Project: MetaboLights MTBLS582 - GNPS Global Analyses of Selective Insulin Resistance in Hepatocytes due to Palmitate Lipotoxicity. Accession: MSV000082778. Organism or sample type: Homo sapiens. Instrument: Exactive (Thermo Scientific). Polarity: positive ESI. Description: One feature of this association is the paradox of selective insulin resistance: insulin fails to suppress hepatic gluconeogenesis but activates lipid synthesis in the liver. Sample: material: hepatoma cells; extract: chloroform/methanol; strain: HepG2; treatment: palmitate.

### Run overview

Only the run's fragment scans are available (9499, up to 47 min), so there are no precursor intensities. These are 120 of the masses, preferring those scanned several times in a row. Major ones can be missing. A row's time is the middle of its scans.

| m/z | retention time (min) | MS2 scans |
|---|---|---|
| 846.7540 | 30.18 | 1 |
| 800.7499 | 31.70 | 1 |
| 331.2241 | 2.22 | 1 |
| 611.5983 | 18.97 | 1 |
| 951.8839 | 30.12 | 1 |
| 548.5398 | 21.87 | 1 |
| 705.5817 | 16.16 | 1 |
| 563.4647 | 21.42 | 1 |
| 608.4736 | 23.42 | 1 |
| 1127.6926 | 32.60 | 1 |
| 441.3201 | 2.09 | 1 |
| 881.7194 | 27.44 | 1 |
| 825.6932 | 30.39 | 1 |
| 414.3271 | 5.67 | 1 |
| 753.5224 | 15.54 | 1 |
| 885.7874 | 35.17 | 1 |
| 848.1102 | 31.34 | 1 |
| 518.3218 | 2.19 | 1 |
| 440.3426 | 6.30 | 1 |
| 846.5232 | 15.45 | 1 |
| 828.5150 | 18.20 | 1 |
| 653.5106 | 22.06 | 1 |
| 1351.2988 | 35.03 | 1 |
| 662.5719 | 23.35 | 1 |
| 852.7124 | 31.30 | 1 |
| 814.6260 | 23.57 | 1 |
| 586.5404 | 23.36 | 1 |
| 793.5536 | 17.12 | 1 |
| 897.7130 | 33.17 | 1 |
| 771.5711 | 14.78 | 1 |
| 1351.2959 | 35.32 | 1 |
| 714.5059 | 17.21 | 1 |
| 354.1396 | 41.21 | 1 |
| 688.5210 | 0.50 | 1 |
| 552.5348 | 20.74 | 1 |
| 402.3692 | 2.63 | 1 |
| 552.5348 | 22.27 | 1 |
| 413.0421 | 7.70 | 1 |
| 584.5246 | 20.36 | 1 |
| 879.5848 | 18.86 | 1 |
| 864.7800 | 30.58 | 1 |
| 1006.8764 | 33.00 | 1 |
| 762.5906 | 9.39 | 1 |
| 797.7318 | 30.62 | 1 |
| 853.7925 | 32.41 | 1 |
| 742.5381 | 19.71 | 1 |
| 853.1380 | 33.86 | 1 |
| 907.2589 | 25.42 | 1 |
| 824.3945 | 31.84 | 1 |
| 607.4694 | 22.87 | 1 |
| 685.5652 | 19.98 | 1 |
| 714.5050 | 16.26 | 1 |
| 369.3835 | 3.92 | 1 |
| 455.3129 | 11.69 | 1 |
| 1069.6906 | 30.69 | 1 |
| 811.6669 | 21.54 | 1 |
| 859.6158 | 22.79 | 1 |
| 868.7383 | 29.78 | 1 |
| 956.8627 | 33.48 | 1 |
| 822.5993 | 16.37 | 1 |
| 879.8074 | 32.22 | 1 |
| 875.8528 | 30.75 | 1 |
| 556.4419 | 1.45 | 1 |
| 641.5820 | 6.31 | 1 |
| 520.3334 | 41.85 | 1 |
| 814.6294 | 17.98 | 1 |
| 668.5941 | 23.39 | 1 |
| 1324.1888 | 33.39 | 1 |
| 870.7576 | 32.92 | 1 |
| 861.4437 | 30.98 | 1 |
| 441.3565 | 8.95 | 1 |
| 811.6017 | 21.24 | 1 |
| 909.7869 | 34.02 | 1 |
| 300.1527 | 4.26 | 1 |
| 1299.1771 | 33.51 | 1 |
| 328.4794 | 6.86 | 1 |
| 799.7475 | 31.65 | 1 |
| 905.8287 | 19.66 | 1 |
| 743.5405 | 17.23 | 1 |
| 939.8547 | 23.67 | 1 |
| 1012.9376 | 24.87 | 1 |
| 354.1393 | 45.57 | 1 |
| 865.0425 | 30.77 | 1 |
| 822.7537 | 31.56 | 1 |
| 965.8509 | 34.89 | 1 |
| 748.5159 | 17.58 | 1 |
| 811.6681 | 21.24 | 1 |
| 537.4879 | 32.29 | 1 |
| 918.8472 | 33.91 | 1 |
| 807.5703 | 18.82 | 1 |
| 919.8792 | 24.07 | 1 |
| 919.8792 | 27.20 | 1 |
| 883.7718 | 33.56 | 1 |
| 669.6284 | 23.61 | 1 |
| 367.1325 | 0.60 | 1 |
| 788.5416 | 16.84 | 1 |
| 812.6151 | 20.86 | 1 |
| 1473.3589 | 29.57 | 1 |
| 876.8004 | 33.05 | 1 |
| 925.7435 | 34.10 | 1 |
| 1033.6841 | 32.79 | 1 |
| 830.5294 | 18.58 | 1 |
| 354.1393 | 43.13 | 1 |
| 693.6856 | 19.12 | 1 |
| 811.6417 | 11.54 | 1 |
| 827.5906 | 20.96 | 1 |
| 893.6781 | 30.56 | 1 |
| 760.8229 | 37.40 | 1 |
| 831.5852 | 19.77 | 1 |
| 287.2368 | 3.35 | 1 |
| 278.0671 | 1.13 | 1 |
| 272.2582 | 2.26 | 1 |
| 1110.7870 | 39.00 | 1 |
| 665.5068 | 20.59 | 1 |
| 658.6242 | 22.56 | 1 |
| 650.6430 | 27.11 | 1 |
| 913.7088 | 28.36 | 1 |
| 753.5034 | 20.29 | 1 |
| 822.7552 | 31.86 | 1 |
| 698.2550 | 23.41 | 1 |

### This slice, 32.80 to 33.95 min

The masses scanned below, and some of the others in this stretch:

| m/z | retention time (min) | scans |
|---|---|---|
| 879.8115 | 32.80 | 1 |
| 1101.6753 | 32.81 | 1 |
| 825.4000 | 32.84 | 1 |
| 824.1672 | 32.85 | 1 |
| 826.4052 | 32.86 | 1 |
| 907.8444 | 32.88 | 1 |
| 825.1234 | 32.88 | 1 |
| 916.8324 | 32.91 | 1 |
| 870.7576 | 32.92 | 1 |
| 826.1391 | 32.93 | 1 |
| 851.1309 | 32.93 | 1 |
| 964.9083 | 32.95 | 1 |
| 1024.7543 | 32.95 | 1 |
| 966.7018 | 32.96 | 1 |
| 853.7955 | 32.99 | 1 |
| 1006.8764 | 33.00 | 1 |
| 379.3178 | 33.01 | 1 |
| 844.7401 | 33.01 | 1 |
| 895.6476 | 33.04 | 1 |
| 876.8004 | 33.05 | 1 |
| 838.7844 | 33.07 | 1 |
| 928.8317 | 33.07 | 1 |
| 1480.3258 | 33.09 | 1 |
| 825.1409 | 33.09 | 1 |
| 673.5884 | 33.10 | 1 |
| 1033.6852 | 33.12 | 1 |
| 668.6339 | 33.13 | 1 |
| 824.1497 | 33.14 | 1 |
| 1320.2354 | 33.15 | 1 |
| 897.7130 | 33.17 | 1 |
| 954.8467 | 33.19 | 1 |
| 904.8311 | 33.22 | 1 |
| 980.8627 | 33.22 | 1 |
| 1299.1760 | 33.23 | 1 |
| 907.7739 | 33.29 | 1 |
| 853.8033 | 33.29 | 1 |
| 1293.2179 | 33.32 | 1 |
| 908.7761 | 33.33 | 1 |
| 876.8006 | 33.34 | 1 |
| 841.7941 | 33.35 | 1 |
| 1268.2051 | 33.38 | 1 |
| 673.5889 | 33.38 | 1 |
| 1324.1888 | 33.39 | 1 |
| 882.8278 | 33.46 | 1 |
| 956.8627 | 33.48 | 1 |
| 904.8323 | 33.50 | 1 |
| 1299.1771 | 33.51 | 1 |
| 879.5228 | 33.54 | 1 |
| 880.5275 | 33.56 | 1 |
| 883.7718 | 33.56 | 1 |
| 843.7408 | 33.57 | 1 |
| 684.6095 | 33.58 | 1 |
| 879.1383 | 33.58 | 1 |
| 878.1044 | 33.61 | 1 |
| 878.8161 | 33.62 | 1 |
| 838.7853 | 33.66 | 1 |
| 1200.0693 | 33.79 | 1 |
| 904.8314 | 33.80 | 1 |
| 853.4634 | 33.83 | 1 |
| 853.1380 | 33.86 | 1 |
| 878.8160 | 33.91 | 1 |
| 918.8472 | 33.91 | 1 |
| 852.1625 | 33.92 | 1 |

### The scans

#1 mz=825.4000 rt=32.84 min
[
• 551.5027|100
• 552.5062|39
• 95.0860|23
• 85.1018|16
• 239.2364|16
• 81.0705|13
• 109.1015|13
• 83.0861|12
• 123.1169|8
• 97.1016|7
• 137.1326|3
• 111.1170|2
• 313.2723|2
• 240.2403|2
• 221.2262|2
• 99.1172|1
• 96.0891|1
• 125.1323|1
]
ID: Fragments with one fitting formula: 123.1169 C9H15+, 109.1015 C8H13+, 97.1016 C7H13+, 95.0860 C7H11+, 85.1018 C6H13+, 83.0861 C6H11+, 81.0705 C6H9+.

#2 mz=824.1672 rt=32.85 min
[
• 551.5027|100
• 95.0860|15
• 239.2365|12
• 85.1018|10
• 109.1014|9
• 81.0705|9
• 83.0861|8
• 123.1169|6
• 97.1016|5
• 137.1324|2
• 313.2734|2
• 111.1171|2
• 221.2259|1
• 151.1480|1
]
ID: Fragments with one fitting formula: 123.1169 C9H15+, 109.1014 C8H13+, 95.0860 C7H11+, 85.1018 C6H13+, 83.0861 C6H11+, 81.0705 C6H9+.

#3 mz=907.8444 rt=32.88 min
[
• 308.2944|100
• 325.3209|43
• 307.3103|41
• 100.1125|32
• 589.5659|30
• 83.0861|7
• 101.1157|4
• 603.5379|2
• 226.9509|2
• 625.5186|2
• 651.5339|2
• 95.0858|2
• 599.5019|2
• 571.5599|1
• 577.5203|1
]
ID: Tentative composition C56H111N2O6+. Another ion of the same compound would help confirm this.

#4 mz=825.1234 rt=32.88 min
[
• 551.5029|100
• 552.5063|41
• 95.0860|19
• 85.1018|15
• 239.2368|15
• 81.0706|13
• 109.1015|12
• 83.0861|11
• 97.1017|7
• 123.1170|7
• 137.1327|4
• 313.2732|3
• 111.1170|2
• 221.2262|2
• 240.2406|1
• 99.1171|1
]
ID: Fragments with one fitting formula: 123.1170 C9H15+, 109.1015 C8H13+, 97.1017 C7H13+, 95.0860 C7H11+, 85.1018 C6H13+, 83.0861 C6H11+, 81.0706 C6H9+.

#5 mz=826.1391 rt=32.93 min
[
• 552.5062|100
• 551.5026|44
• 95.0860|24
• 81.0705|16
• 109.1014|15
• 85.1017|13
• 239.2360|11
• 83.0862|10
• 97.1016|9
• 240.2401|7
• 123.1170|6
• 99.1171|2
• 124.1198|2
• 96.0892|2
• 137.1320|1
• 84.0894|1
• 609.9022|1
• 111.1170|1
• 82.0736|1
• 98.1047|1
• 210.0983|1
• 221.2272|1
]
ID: Fragments with one fitting formula: 123.1170 C9H15+, 109.1014 C8H13+, 97.1016 C7H13+, 95.0860 C7H11+, 85.1017 C6H13+, 83.0862 C6H11+, 81.0705 C6H9+.

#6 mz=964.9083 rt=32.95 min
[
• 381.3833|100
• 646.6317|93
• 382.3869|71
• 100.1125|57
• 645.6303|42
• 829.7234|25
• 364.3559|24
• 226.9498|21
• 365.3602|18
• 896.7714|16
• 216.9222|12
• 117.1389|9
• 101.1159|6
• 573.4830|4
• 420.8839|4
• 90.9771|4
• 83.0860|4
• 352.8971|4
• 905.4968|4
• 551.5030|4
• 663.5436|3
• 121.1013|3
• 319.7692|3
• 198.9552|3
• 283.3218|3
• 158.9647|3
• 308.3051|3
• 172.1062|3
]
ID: Fragments with one fitting formula: 117.1389 C6H17N2+, 100.1125 C6H14N+.

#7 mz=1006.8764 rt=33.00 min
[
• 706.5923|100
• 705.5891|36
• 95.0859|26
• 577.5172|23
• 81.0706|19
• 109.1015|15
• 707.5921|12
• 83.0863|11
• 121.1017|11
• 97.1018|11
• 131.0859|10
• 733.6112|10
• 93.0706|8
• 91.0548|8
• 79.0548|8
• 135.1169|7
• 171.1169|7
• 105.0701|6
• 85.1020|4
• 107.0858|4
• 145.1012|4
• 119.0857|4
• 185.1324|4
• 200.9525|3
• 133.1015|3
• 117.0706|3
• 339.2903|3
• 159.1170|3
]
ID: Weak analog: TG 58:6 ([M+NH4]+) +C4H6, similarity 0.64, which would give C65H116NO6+. Fragments with one fitting formula: 171.1169 C13H15+, 135.1169 C10H15+, 131.0859 C10H11+, 121.1017 C9H13+, 109.1015 C8H13+, 105.0701 C8H9+, 97.1018 C7H13+, 95.0859 C7H11+, 93.0706 C7H9+, 91.0548 C7H7+, 83.0863 C6H11+, 81.0706 C6H9+, 79.0548 C6H7+.

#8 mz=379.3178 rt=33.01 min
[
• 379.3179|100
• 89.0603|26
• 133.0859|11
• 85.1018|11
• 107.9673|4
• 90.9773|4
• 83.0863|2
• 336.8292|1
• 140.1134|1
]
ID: Tentative composition C22H44NaO3+.
Peak assignments: 379.3179 C22H44NaO3+ precursor; 85.1018 C6H13+; 83.0863 C6H11+

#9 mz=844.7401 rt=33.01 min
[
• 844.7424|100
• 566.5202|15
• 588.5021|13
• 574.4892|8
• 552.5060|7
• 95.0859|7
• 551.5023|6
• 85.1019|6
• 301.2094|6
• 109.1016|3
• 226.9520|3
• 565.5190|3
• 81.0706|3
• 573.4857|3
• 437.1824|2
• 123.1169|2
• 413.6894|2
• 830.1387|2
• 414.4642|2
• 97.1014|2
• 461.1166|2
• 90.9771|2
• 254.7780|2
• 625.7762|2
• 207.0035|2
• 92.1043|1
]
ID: Fragments with one fitting formula: 123.1169 C9H15+, 109.1016 C8H13+, 97.1014 C7H13+, 95.0859 C7H11+, 85.1019 C6H13+, 81.0706 C6H9+.

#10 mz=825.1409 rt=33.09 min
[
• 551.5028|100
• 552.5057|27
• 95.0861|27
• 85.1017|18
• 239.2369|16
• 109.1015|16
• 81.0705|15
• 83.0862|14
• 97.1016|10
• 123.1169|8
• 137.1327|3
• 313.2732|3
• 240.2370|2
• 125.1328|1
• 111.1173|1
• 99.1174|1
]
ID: Fragments with one fitting formula: 123.1169 C9H15+, 109.1015 C8H13+, 97.1016 C7H13+, 95.0861 C7H11+, 85.1017 C6H13+, 83.0862 C6H11+, 81.0705 C6H9+.

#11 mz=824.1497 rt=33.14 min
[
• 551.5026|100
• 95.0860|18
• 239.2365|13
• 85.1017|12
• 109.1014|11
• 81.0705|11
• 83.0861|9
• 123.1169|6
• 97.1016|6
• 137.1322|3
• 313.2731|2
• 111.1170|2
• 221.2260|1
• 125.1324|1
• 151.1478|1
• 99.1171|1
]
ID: Fragments with one fitting formula: 123.1169 C9H15+, 109.1014 C8H13+, 97.1016 C7H13+, 95.0860 C7H11+, 85.1017 C6H13+, 83.0861 C6H11+, 81.0705 C6H9+.

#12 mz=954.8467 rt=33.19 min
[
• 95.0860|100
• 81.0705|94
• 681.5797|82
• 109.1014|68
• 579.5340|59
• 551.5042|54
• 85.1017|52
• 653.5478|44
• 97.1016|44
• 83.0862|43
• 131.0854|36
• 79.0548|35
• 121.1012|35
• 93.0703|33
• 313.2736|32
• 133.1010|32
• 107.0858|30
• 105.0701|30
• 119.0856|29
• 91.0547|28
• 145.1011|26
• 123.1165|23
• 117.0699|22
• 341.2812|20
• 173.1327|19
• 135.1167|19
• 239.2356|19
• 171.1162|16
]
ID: C61H112NO6+; most likely C61H108O6 as [M+NH4]+. No structure assigned.
Peak assignments: 551.5042 C35H67O4+; 173.1327 C13H17+; 145.1011 C11H13+; 135.1167 C10H15+; 133.1010 C10H13+; 131.0854 C10H11+; 123.1165 C9H15+; 121.1012 C9H13+; 119.0856 C9H11+; 117.0699 C9H9+; 109.1014 C8H13+; 107.0858 C8H11+; 105.0701 C8H9+; 97.1016 C7H13+; 95.0860 C7H11+; 93.0703 C7H9+; 91.0547 C7H7+; 85.1017 C6H13+; 83.0862 C6H11+; 81.0705 C6H9+; 79.0548 C6H7+

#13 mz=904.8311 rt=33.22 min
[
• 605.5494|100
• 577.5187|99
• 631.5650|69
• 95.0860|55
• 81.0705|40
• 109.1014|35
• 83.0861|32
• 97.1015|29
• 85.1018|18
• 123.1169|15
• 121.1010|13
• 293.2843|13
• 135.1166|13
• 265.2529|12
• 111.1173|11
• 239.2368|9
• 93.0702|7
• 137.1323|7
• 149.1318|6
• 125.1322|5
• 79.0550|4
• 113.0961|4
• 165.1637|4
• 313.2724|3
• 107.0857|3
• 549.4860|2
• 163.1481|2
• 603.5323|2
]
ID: triacylglycerol; TG 54:2; C57H106O6; [M+NH4]+.
Peak assignments: 293.2843 C20H37O+; 265.2529 C18H33O+; 137.1323 C10H17+; 135.1166 C10H15+; 125.1322 C9H17+; 123.1169 C9H15+; 121.1010 C9H13+; 113.0961 C7H13O+; 111.1173 C8H15+; 109.1014 C8H13+; 97.1015 C7H13+; 95.0860 C7H11+; 93.0702 C7H9+; 85.1018 C6H13+; 83.0861 C6H11+; 81.0705 C6H9+; 79.0550 C6H7+

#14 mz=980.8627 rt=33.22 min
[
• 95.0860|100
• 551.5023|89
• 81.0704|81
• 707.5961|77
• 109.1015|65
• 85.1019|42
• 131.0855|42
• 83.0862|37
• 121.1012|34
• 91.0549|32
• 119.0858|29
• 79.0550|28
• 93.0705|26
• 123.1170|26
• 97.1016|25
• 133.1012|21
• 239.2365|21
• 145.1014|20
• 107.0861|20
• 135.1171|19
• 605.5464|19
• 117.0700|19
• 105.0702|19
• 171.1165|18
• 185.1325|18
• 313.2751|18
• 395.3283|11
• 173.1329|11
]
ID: C63H114NO6+; most likely C63H110O6 as [M+NH4]+. No structure assigned. Class: Glycerolipids.
Peak assignments: 313.2751 C19H37O3+; 185.1325 C14H17+; 173.1329 C13H17+; 145.1014 C11H13+; 135.1171 C10H15+; 133.1012 C10H13+; 131.0855 C10H11+; 123.1170 C9H15+; 121.1012 C9H13+; 119.0858 C9H11+; 117.0700 C9H9+; 109.1015 C8H13+; 107.0861 C8H11+; 105.0702 C8H9+; 97.1016 C7H13+; 95.0860 C7H11+; 93.0705 C7H9+; 91.0549 C7H7+; 85.1019 C6H13+; 83.0862 C6H11+; 81.0704 C6H9+; 79.0550 C6H7+

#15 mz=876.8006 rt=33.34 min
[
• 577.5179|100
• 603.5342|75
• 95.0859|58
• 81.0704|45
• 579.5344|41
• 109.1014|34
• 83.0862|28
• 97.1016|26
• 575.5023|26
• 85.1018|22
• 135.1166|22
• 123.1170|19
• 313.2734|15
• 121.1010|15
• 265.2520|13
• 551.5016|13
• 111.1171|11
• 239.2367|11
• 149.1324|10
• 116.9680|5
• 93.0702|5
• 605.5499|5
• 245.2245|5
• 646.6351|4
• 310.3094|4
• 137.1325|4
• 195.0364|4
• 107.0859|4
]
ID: Level 3: TG 52:2 | C55H102O6 | [M+NH4]+. Sum composition; the individual chains are not resolved.
Peak assignments: 149.1324 C11H17+; 135.1166 C10H15+; 123.1170 C9H15+; 121.1010 C9H13+; 111.1171 C8H15+; 109.1014 C8H13+; 97.1016 C7H13+; 95.0859 C7H11+; 93.0702 C7H9+; 85.1018 C6H13+; 83.0862 C6H11+; 81.0704 C6H9+

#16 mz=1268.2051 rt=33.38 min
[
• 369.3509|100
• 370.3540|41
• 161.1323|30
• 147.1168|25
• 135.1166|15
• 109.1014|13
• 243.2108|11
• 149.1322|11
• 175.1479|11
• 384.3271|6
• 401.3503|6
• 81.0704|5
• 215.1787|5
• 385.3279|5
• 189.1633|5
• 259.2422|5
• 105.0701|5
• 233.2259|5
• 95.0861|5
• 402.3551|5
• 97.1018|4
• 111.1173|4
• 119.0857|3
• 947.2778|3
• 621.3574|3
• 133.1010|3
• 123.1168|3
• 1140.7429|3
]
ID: Fragments with one fitting formula: 109.1014 C8H13+, 81.0704 C6H9+.

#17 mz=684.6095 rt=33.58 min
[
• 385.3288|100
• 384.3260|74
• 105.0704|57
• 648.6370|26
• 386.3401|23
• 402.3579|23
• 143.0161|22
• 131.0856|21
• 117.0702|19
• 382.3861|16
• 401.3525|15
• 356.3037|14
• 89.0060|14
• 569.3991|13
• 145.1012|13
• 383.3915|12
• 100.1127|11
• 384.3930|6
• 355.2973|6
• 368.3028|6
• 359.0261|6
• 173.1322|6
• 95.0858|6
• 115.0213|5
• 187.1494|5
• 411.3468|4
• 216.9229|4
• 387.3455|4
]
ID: Neutral losses: HCl to 648.6370. Fragments with one fitting formula: 131.0856 C10H11+, 117.0702 C9H9+, 105.0704 C8H9+, 100.1127 C6H14N+, 95.0858 C7H11+.

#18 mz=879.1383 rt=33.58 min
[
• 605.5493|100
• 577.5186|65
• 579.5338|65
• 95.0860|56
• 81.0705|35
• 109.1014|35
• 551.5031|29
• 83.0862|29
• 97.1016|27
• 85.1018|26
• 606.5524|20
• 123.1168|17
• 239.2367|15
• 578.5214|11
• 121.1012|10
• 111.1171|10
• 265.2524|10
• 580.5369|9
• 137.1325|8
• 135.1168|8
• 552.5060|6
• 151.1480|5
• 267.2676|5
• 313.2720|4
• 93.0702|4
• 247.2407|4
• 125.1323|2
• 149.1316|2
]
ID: Fragments with one fitting formula: 137.1325 C10H17+, 123.1168 C9H15+, 121.1012 C9H13+, 111.1171 C8H15+, 109.1014 C8H13+, 97.1016 C7H13+, 95.0860 C7H11+, 85.1018 C6H13+, 83.0862 C6H11+, 81.0705 C6H9+.

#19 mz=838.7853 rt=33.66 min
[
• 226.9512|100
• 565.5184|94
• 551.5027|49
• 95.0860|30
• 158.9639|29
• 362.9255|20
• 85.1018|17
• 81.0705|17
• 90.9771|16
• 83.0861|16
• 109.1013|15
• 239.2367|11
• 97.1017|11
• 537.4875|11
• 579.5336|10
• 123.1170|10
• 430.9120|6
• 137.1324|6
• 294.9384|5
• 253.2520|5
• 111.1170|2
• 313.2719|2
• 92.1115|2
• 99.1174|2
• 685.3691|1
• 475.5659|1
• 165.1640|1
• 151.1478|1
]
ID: Level 3: TG 49:0 | C52H100O6 | [M+NH4]+.
Peak assignments: 137.1324 C10H17+; 123.1170 C9H15+; 109.1013 C8H13+; 97.1017 C7H13+; 95.0860 C7H11+; 85.1018 C6H13+; 83.0861 C6H11+; 81.0705 C6H9+

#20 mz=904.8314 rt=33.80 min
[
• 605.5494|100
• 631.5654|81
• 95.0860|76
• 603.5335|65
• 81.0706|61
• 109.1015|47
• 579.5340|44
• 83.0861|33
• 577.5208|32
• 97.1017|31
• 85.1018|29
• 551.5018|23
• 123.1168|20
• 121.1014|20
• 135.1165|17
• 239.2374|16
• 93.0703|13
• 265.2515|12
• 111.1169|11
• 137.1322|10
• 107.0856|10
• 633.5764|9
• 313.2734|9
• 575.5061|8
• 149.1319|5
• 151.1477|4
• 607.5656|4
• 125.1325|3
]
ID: [M+NH4]+ of TG 54:2, C57H106O6 (rule-based lipid annotation). Only the total of carbons and double bonds is known.
Peak assignments: 577.5208 C37H69O4+; 575.5061 C37H67O4+; 239.2374 C16H31O+; 137.1322 C10H17+; 135.1165 C10H15+; 123.1168 C9H15+; 121.1014 C9H13+; 111.1169 C8H15+; 109.1015 C8H13+; 107.0856 C8H11+; 97.1017 C7H13+; 95.0860 C7H11+; 93.0703 C7H9+; 85.1018 C6H13+; 83.0861 C6H11+; 81.0706 C6H9+

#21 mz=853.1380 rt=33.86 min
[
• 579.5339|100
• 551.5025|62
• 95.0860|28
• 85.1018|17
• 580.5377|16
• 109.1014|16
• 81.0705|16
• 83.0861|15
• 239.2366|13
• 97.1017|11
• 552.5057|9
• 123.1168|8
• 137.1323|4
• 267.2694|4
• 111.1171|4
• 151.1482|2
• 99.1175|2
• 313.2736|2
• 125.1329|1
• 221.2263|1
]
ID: Fragments with one fitting formula: 123.1168 C9H15+, 109.1014 C8H13+, 97.1017 C7H13+, 95.0860 C7H11+, 85.1018 C6H13+, 83.0861 C6H11+, 81.0705 C6H9+.

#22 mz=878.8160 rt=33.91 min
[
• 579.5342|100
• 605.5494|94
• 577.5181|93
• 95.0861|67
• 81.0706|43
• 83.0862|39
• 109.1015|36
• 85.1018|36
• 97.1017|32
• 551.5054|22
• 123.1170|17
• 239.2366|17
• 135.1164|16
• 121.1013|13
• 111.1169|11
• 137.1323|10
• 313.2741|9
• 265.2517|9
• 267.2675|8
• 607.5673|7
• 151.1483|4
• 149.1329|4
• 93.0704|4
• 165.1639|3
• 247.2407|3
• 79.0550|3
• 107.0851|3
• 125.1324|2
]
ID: Lipid: TG 52:1 (C55H104O6, [M+NH4]+).
Peak assignments: 607.5673 C39H75O4+; 551.5054 C35H67O4+; 313.2741 C19H37O3+; 151.1483 C11H19+; 137.1323 C10H17+; 135.1164 C10H15+; 123.1170 C9H15+; 121.1013 C9H13+; 111.1169 C8H15+; 109.1015 C8H13+; 97.1017 C7H13+; 95.0861 C7H11+; 85.1018 C6H13+; 83.0862 C6H11+; 81.0706 C6H9+

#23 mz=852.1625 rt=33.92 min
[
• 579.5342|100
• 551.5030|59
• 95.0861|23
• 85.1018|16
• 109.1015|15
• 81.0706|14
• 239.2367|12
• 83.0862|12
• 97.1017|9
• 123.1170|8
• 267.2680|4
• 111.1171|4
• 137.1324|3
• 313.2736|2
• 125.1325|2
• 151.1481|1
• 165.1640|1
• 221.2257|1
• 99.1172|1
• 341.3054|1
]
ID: Fragments with one fitting formula: 123.1170 C9H15+, 109.1015 C8H13+, 97.1017 C7H13+, 95.0861 C7H11+, 85.1018 C6H13+, 83.0862 C6H11+, 81.0706 C6H9+.

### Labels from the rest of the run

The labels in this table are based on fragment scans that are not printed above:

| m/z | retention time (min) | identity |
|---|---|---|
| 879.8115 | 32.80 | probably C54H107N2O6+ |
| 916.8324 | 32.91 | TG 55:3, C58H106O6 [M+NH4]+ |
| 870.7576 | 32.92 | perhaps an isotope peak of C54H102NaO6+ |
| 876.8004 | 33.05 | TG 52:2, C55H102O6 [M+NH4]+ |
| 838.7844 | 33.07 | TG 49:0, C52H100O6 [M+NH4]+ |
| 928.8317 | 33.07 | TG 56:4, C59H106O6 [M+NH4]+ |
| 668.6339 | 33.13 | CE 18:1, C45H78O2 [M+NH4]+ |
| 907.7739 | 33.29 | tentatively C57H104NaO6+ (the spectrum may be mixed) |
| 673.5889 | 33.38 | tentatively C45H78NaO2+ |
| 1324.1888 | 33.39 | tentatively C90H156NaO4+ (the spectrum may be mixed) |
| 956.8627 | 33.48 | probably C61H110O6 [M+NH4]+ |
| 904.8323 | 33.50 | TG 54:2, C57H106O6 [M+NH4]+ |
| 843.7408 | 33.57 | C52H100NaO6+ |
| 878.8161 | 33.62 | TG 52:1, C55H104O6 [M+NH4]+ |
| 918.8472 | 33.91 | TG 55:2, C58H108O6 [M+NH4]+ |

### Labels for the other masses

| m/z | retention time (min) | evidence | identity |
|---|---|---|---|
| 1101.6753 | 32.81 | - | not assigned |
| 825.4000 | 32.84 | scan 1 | not assigned |
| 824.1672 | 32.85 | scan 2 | not assigned |
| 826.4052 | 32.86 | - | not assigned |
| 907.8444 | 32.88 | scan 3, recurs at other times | tentatively C56H111N2O6+ (perhaps background, or a peak's tail) |
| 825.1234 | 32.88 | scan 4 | not assigned |
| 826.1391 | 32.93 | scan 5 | not assigned |
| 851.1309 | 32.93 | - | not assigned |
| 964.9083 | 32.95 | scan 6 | not assigned |
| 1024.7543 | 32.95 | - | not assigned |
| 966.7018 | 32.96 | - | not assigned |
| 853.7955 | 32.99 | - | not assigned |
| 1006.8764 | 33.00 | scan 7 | not assigned |
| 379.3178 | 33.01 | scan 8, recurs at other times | tentatively C22H44NaO3+ (perhaps background, or a peak's tail) |
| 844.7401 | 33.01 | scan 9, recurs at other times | not assigned (perhaps background, or a peak's tail) |
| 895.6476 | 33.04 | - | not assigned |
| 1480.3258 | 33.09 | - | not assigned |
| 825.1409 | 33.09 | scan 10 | not assigned |
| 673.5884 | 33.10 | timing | probably [M+Na]+ of the molecule that gives 668.6339 (CE 18:1) |
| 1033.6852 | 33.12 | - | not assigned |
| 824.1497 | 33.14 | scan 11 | not assigned |
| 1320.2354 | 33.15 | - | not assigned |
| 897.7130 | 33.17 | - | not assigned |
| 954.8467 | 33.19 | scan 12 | probably C61H108O6 [M+NH4]+ |
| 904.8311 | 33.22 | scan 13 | TG 54:2, C57H106O6 [M+NH4]+ |
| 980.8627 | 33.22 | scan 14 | probably C63H110O6 [M+NH4]+ |
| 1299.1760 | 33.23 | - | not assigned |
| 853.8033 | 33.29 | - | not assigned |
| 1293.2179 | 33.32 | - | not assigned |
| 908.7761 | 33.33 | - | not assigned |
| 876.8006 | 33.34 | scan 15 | TG 52:2, C55H102O6 [M+NH4]+ |
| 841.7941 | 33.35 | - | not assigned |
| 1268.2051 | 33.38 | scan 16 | not assigned |
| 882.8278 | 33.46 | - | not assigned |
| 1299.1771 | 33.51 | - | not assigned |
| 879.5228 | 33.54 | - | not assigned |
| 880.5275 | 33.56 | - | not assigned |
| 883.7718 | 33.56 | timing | probably [M+Na]+ of the molecule that gives 878.8161 (TG 52:1) |
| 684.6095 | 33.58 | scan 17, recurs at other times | not assigned (perhaps background, or a peak's tail) |
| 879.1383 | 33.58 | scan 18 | not assigned |
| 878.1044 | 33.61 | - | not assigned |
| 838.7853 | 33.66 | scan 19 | TG 49:0, C52H100O6 [M+NH4]+ |
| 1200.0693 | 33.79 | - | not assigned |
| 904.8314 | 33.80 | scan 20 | TG 54:2, C57H106O6 [M+NH4]+ |
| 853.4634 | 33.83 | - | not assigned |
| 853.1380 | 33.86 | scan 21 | not assigned |
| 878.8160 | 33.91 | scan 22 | TG 52:1, C55H104O6 [M+NH4]+ |
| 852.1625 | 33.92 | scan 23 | not assigned |

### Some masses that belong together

- At 33.13 min, 2 masses probably come from one molecule, CE 18:1 (C45H78O2): 668.6339 [M+NH4]+ and 673.5884 [M+Na]+.
- At 33.62 min, 2 masses probably come from one molecule, TG 52:1 (C55H104O6): 878.8161 [M+NH4]+ and 883.7718 [M+Na]+.